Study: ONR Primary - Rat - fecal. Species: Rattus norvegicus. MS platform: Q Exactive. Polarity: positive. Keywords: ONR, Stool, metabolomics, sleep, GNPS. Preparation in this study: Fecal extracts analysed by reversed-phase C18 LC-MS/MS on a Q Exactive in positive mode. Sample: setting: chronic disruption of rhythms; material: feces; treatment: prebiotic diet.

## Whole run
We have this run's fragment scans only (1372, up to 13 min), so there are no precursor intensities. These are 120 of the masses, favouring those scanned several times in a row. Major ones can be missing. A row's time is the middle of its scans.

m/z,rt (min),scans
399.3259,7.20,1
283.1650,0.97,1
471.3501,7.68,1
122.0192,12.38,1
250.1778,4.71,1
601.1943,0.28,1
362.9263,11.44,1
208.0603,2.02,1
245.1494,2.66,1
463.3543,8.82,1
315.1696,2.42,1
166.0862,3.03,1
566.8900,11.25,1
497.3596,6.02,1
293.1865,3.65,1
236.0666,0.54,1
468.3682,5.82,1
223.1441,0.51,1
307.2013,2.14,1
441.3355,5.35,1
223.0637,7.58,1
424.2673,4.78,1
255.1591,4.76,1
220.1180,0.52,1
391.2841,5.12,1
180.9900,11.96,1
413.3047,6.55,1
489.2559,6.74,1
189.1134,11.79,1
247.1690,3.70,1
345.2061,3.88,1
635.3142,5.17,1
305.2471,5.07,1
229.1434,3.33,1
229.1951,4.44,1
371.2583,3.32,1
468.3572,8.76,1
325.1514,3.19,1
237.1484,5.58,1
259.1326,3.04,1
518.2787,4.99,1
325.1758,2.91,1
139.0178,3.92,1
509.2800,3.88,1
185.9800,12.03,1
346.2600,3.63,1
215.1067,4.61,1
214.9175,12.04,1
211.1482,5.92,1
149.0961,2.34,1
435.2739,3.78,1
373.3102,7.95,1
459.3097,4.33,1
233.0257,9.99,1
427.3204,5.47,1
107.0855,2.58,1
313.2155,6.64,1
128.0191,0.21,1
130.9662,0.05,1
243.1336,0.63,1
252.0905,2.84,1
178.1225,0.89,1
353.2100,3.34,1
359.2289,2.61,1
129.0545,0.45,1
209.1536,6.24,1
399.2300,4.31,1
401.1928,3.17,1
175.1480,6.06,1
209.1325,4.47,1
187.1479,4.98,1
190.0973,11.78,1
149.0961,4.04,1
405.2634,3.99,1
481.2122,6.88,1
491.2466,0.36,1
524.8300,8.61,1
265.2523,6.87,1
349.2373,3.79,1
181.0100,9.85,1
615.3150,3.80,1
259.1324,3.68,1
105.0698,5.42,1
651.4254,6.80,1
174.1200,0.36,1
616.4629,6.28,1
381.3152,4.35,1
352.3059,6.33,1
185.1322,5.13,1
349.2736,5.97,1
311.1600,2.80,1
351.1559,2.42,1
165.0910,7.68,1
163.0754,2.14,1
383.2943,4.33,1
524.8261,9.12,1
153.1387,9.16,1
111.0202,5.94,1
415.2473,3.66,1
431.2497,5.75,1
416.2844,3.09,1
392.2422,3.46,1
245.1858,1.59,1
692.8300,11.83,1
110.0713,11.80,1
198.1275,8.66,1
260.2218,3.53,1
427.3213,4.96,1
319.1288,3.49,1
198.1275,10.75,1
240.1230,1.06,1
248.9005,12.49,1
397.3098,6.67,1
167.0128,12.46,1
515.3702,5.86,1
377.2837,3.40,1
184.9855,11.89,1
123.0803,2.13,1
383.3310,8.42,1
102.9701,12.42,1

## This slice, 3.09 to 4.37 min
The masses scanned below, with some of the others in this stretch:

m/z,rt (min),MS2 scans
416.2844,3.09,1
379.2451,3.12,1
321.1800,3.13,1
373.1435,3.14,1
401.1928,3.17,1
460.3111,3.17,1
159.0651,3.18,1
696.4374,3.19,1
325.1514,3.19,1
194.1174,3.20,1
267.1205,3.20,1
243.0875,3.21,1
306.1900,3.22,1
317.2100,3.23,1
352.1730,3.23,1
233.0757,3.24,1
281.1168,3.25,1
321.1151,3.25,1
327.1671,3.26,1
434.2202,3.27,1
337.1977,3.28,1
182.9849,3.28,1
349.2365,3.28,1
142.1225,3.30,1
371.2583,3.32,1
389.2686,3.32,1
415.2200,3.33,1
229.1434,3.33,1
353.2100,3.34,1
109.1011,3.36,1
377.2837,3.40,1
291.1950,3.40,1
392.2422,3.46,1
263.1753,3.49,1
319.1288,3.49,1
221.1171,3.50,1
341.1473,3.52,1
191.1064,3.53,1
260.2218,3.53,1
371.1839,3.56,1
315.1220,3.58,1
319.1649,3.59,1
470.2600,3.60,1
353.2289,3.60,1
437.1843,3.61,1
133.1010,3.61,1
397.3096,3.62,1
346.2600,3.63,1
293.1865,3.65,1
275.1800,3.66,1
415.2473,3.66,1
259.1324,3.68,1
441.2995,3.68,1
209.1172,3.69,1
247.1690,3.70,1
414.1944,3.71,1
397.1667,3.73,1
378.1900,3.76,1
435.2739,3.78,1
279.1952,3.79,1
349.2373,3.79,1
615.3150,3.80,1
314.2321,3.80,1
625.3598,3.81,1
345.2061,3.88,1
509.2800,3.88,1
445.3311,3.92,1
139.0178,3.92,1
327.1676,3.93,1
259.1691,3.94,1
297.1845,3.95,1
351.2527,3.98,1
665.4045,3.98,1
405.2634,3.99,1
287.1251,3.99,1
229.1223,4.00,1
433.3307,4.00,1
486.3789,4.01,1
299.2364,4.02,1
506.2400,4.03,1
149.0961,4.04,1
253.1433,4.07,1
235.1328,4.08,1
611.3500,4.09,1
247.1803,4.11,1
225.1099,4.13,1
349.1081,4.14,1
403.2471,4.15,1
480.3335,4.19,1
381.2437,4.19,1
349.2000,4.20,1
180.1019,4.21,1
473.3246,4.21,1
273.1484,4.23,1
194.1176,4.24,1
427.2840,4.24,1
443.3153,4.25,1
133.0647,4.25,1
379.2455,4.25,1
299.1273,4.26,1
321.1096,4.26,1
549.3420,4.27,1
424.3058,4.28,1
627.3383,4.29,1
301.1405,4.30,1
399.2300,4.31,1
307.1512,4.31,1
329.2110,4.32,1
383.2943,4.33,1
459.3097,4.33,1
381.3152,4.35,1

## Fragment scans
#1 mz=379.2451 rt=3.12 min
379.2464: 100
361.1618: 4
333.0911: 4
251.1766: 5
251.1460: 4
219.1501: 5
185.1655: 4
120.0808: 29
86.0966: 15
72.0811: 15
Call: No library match. No confident formula. Small ions: 120.0808 C8H10N+, 86.0966 C5H12N+, 72.0811 C4H10N+.

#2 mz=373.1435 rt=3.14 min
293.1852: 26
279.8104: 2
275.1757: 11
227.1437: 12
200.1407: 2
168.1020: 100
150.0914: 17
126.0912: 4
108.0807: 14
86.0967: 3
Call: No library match. No confident formula. Small ions: 150.0914 C9H12NO+, 108.0807 C7H10N+.

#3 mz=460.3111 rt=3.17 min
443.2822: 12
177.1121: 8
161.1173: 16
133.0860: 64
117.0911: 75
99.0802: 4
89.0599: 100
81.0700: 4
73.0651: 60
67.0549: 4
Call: Likely PEG-10EO, CCOCCOCCOCCOCCOCCOCCOCCOCCOCCO (C20H42O10, [M+NH4]+).
Ranked candidates for C20H42O10 [M+NH4]+: PEG-10EO, CCOCCOCCOCCOCCOCCOCCOCCOCCOCCO: 0.74; something else: 0.26

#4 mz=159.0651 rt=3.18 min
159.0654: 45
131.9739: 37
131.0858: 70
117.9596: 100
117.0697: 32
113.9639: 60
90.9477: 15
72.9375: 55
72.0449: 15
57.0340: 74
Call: Tentative composition C7H11O4+. This scan alone may not settle the call.

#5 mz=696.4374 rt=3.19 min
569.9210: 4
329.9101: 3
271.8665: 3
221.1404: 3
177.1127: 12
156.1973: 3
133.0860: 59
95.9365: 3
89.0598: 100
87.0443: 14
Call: Likely HO-PEG15-OH, OCCOCCOCCOCCOCCOCCOCCOCCOCCOCCOCCOCCOCCOCCOCCO (C30H62O16, [M+NH4]+).
Ranked candidates for C30H62O16 [M+NH4]+: HO-PEG15-OH, OCCOCCOCCOCCOCCOCCOCCOCCOCCOCCOCCOCCOCCOCCOCCO: 0.88; something else: 0.12

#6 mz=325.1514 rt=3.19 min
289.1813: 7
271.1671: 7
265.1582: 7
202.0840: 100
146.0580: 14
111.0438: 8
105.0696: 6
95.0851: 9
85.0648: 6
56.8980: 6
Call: Tentative composition C17H22N2NaO3+. This scan alone may not settle the call.

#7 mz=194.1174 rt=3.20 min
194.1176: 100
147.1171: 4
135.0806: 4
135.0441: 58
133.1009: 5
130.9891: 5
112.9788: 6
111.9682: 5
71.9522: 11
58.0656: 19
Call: Tentatively (4-carboxyphenyl)methyl-trimethylazanium, C[N+](C)(C)Cc1ccc(C(=O)O)cc1 or a related isomer (C11H16NO2, [M]+).
Ranked candidates for C11H16NO2 [M]+: (4-carboxyphenyl)methyl-trimethylazanium, C[N+](C)(C)Cc1ccc(C(=O)O)cc1: 0.45; (3-carboxyphenyl)methyl-trimethylazanium, C[N+](C)(C)Cc1cccc(C(=O)O)c1: 0.06; something else: 0.49

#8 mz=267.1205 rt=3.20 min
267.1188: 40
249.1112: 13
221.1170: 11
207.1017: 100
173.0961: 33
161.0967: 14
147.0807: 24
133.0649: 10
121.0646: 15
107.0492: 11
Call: Tentative composition C12H20NaO5+. This scan alone may not settle the call.

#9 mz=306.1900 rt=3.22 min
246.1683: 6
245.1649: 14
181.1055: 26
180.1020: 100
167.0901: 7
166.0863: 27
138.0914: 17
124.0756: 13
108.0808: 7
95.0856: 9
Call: Tentative composition C17H25N2O3+. What was isolated is the M+1 isotope of that ion.

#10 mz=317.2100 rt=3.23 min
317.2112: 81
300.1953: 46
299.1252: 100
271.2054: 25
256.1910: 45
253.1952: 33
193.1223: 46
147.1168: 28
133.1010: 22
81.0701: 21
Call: Ion formula C20H29O3+; adduct and structure open.

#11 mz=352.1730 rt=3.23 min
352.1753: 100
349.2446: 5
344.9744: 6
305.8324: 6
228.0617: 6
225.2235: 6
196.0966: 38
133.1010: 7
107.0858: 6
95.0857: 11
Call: Tentative composition C16H27NNaO6+. This scan alone may not settle the call.
Ranked candidates for C16H27NO6 [M+Na]+: Gabapentin enacarbil, CC(OC(=O)NCC1(CC(=O)O)CCCCC1)OC(=O)C(C)C: 0.11; something else: 0.89

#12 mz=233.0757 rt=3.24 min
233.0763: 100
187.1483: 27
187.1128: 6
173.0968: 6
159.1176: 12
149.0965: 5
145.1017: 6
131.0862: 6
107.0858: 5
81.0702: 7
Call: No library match. No confident formula. Small ions: 145.1017 C11H13+, 131.0862 C10H11+, 107.0858 C8H11+, 81.0702 C6H9+.

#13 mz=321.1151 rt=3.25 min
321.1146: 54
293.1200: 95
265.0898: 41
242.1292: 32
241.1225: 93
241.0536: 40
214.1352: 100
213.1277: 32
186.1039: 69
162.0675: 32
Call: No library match. Formula candidates: C17H21O4S+ 0.52. Precursor loses CO to 293.1200.

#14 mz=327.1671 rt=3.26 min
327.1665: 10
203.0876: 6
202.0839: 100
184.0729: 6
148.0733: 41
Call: Tentative composition C17H24N2NaO3+.

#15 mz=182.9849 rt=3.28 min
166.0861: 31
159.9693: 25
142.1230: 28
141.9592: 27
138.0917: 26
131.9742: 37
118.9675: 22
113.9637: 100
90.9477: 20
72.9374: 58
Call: Reads as inorganic or metal-containing ion.

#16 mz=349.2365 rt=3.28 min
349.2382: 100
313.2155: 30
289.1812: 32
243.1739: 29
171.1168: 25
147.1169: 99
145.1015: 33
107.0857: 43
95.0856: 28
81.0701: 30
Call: [M+H]+ of C21H32O4; best candidate, uncertain: Alfadolone, CC12CC(=O)C3C(CCC4CC(O)CCC43C)C1CCC2C(=O)CO.
Ranked candidates for C21H32O4 [M+H]+: Alfadolone, CC12CC(=O)C3C(CCC4CC(O)CCC43C)C1CCC2C(=O)CO: 0.50; CC(=O)C1(O)CCC2C3CCC4CC(O)CCC4(C)C3C(=O)CC21C: 0.10; CC(=O)C1CCC2C3CCC4CC(O)C(O)CC4(C)C3C(=O)CC12C: 0.08; CC(=O)C1(O)CCC2C3CC(=O)C4CC(O)CCC4(C)C3CCC21C: 0.05; CC1(O)OC2OC3CC24C(CCC14)C1CCC2CC(O)CCC2(C)C31: 0.04; something else: 0.23

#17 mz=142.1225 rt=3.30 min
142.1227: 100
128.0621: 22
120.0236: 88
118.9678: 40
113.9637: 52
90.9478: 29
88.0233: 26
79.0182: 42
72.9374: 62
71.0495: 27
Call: Tentative composition C8H16NO+. This ion alone may not settle the call. Some main peaks are unassigned, so the spectrum may be mixed.

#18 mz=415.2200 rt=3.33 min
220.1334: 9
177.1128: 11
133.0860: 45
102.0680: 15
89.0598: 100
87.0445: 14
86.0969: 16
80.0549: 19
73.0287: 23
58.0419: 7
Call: Tentative composition C21H32N2NaO5+. This ion alone may not settle the call.

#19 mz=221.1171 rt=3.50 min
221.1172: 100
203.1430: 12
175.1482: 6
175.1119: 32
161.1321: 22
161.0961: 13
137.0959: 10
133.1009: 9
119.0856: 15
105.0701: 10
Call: Ion formula C13H17O3+; adduct and structure open.

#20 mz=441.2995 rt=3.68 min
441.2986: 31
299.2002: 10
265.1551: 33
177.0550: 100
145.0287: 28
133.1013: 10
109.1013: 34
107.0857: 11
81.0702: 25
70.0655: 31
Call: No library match. No confident formula. Small ions: 133.1013 C10H13+, 109.1013 C8H13+, 107.0857 C8H11+, 81.0702 C6H9+, 70.0655 C4H8N+.

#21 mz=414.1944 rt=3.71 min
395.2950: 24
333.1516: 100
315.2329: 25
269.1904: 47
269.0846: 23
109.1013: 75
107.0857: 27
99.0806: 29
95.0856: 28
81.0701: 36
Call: Likely formula C20H28O6S ([M+NH4]+, ion C20H32NO6S+).

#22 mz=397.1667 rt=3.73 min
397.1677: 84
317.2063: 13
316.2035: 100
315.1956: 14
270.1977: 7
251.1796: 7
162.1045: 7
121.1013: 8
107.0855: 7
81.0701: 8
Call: Tentative composition C20H29O6S+. This ion alone may not settle the call.

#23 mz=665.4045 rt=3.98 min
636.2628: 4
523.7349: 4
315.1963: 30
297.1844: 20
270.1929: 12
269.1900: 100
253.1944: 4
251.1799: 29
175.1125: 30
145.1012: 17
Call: Ion formula C40H57O8+; adduct and structure open.

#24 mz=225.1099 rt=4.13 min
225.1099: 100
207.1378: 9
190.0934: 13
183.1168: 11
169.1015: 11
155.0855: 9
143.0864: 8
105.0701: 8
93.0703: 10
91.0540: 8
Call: Tentative composition C10H18NaO4+. This ion alone may not settle the call.

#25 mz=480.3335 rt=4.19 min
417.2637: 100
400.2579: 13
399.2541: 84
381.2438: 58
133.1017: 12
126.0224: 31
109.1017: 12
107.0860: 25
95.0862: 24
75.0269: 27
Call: Likely formula C27H42O6 ([M+NH4]+, ion C27H46NO6+).

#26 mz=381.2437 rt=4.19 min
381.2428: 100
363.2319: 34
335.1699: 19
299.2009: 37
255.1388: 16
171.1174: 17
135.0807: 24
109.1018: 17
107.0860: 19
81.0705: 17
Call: Tentative composition C25H33O3+.

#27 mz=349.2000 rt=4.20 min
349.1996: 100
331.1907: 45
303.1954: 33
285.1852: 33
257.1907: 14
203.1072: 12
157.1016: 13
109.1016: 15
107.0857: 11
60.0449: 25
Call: Likely formula C20H28O5 ([M+H]+, ion C20H29O5+).
Ranked candidates for C20H28O5 [M+H]+: Gibberellin A53, C=C1CC23CC1(O)CCC2C1(C)CCCC(C)(C(=O)O)C1C3C(=O)O: 0.09; C=C1CC23CC1CCC2C1(CO)CCCC(C)(C(=O)O)C1C3C(=O)O: 0.07; Gibberellin A14, C=C1CC23CC1CCC2C1(C)CCC(O)C(C)(C(=O)O)C1C3C(=O)O: 0.06; something else: 0.78

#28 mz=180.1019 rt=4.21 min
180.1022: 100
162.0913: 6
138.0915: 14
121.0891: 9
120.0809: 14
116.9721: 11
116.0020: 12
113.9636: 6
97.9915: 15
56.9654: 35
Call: Ion formula C10H14NO2+; adduct and structure open.

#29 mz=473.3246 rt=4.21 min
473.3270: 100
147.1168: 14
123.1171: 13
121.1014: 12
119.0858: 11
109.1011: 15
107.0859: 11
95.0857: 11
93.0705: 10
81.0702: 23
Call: Ion formula C29H45O5+; adduct and structure open. This scan alone may not settle the call.

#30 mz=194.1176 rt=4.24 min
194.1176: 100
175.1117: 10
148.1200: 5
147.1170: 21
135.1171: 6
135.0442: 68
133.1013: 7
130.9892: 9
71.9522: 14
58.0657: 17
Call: Likely formula C11H15NO2 ([M+H]+, ion C11H16NO2+).
Ranked candidates for C11H15NO2 [M+H]+: CNC(C)Cc1cccc(C(=O)O)c1 (in silico): 0.05; 1,3-Benzodioxolylbutanamine, CCC(N)Cc1ccc2c(c1)OCO2: 0.03; Butyl 4-aminobenzoate, CCCCOC(=O)c1ccc(N)cc1: 0.03; something else: 0.89

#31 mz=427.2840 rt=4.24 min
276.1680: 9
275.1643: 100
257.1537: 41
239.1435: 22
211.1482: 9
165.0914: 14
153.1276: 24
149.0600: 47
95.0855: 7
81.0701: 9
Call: Tentative composition C27H39O4+.

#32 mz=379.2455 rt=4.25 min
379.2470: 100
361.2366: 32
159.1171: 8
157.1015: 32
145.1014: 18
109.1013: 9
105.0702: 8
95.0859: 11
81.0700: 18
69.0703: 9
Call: Tentative composition C20H36NaO5+.

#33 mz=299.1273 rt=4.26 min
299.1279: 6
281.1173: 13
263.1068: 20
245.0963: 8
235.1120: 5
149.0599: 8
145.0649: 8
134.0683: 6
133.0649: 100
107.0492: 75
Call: Putatively Enterolactone (C18H18O4, [M+H]+): O=C1OCC(Cc2cccc(O)c2)C1Cc1cccc(O)c1

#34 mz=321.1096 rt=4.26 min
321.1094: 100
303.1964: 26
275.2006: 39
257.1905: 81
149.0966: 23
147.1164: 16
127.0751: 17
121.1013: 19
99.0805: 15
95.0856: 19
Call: Elutes with scan 33, and the two masses fit one molecule, C18H18O4, as [M+H]+ there and [M+Na]+ here. That would make the ion C18H18NaO4+.

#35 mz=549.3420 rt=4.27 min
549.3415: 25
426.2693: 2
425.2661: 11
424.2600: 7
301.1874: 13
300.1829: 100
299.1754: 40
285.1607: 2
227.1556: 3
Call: Tentative composition C32H45N4O4+. This scan alone may not settle the call.

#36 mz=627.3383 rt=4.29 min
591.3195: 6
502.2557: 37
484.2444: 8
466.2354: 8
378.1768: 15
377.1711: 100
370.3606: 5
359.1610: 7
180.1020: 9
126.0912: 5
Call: Tentative composition C33H47N4O8+.

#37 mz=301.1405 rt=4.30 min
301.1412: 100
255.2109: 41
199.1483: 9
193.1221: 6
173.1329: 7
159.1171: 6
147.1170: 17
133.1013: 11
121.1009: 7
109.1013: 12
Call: Likely formula C16H22O4 ([M+Na]+, ion C16H22NaO4+).

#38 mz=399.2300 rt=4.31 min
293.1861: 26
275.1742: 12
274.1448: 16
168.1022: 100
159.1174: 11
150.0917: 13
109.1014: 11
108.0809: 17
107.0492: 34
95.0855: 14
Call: Likely formula C23H30N2O4 ([M+H]+, ion C23H31N2O4+).

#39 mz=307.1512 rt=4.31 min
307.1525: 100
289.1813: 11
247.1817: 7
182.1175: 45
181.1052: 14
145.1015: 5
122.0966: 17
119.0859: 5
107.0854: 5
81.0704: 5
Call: Tentative composition C15H24NaO5+. This ion alone may not settle the call.

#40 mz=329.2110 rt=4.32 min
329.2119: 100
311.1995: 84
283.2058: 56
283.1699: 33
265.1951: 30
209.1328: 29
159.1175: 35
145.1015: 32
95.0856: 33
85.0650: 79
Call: Ion formula C21H29O3+; adduct and structure open.

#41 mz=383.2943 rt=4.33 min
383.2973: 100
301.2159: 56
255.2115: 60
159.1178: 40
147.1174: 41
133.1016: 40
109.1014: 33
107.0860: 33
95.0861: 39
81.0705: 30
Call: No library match. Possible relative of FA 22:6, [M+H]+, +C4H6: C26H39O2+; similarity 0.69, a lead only. Formula candidates: C26H39O2+ 0.83. Small ions: 147.1174 C11H15+, 133.1016 C10H13+, 109.1014 C8H13+, 107.0860 C8H11+, 95.0861 C7H11+.

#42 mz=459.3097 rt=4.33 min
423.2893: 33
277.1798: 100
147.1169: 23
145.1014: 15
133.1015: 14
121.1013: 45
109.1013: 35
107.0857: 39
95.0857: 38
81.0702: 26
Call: Tentative composition C28H43O5+.

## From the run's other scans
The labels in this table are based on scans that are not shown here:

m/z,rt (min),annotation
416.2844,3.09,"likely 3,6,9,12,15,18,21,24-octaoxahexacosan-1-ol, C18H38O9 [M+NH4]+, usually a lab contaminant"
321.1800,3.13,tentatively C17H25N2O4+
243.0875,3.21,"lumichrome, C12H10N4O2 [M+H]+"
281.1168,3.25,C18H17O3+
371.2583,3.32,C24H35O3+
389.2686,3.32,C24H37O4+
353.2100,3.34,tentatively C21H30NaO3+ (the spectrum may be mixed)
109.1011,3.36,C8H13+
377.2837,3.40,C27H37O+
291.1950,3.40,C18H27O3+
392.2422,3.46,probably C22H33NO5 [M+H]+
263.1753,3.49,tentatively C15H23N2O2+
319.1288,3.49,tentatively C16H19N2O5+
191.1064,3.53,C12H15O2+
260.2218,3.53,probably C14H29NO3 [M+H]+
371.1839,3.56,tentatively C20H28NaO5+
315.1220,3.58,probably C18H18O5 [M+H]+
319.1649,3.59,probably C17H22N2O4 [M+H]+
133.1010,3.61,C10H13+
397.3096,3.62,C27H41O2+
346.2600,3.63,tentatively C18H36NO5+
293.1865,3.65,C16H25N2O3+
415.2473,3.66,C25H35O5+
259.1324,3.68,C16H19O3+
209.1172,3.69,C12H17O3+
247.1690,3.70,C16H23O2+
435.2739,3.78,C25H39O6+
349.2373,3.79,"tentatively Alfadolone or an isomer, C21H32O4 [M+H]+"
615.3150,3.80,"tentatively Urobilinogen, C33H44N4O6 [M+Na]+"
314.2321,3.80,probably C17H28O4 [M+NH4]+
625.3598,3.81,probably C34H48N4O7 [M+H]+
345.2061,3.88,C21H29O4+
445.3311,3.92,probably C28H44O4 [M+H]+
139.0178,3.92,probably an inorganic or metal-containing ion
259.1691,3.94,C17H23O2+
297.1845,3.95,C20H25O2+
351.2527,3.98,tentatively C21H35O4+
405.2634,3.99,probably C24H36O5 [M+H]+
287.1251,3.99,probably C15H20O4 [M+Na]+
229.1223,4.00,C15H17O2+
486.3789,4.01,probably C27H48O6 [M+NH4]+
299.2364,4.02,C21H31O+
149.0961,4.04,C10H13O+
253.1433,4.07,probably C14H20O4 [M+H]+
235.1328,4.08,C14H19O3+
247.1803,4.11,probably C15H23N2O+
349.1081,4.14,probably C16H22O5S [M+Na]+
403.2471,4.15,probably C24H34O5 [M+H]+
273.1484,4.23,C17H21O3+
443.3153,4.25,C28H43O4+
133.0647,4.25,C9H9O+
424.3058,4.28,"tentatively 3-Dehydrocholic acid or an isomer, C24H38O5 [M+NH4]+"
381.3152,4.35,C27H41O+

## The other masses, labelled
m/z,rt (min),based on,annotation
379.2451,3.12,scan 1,unassigned
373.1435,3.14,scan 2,unassigned
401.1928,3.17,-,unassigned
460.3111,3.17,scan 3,"likely PEG-10EO, C20H42O10 [M+NH4]+, usually a lab contaminant"
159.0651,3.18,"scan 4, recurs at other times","tentatively C7H11O4+ (perhaps background, or a peak's tail)"
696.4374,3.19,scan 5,"likely HO-PEG15-OH, C30H62O16 [M+NH4]+, usually a lab contaminant"
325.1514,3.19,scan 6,tentatively C17H22N2NaO3+
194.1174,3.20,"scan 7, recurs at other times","tentatively (4-carboxyphenyl)methyl-trimethylazanium or an isomer, C11H16NO2 [M]+, usually a lab contaminant (perhaps background, or a peak's tail)"
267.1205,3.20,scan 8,tentatively C12H20NaO5+
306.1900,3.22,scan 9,perhaps an isotope peak of C17H25N2O3+
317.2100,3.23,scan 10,C20H29O3+
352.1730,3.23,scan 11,tentatively C16H27NNaO6+
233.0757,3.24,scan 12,unassigned
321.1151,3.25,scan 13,unassigned
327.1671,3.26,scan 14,tentatively C17H24N2NaO3+
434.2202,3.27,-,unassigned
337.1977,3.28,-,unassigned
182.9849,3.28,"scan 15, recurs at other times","probably an inorganic or metal-containing ion (perhaps background, or a peak's tail)"
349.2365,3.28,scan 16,"tentatively Alfadolone, C21H32O4 [M+H]+"
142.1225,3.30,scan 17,tentatively C8H16NO+ (the spectrum may be mixed)
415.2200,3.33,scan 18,tentatively C21H32N2NaO5+
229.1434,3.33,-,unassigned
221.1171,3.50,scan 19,C13H17O3+
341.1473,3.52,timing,probably [M+Na]+ of the molecule that gives 319.1649 (C17H22N2O4)
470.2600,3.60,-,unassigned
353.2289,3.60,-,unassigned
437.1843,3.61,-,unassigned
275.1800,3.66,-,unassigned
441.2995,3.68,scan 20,unassigned
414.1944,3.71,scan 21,probably C20H28O6S [M+NH4]+
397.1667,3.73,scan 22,tentatively C20H29O6S+
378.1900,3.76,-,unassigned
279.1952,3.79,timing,probably [M+H-H2O]+ of the molecule that gives 314.2321 (C17H28O4)
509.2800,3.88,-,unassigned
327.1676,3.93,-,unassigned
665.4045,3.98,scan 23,C40H57O8+
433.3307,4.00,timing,probably [M+H-2H2O]+ of the molecule that gives 486.3789 (C27H48O6)
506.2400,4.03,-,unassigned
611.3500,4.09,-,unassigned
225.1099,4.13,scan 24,tentatively C10H18NaO4+
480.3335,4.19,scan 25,probably C27H42O6 [M+NH4]+
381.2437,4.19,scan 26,tentatively C25H33O3+
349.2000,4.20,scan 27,probably C20H28O5 [M+H]+
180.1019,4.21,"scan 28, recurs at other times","probably C10H14NO2+ (perhaps background, or a peak's tail)"
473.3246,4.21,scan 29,probably C29H45O5+
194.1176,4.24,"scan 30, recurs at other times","probably C11H15NO2 [M+H]+ (perhaps background, or a peak's tail)"
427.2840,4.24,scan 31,tentatively C27H39O4+
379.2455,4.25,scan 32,tentatively C20H36NaO5+
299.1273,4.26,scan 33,"putatively Enterolactone, C18H18O4 [M+H]+"
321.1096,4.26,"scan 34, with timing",probably [M+Na]+ of the molecule that gives 299.1273 (putatively Enterolactone)
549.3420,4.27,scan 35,tentatively C32H45N4O4+
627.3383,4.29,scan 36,tentatively C33H47N4O8+
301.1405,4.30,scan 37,probably C16H22O4 [M+Na]+
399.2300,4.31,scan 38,probably C23H30N2O4 [M+H]+
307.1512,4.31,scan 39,tentatively C15H24NaO5+
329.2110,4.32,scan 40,C21H29O3+
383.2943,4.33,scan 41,unassigned
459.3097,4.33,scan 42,tentatively C28H43O5+

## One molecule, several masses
- At 3.59 min, 2 masses probably come from one molecule, C17H22N2O4: 319.1649 [M+H]+ and 341.1473 [M+Na]+.
- At 3.80 min, 2 masses probably come from one molecule, C17H28O4: 314.2321 [M+NH4]+ and 279.1952 [M+H-H2O]+.
- At 4.01 min, 2 masses probably come from one molecule, C27H48O6: 486.3789 [M+NH4]+ and 433.3307 [M+H-2H2O]+.
- At 4.26 min, 2 masses probably come from one molecule, putatively Enterolactone (C18H18O4): 299.1273 [M+H]+ and 321.1096 [M+Na]+.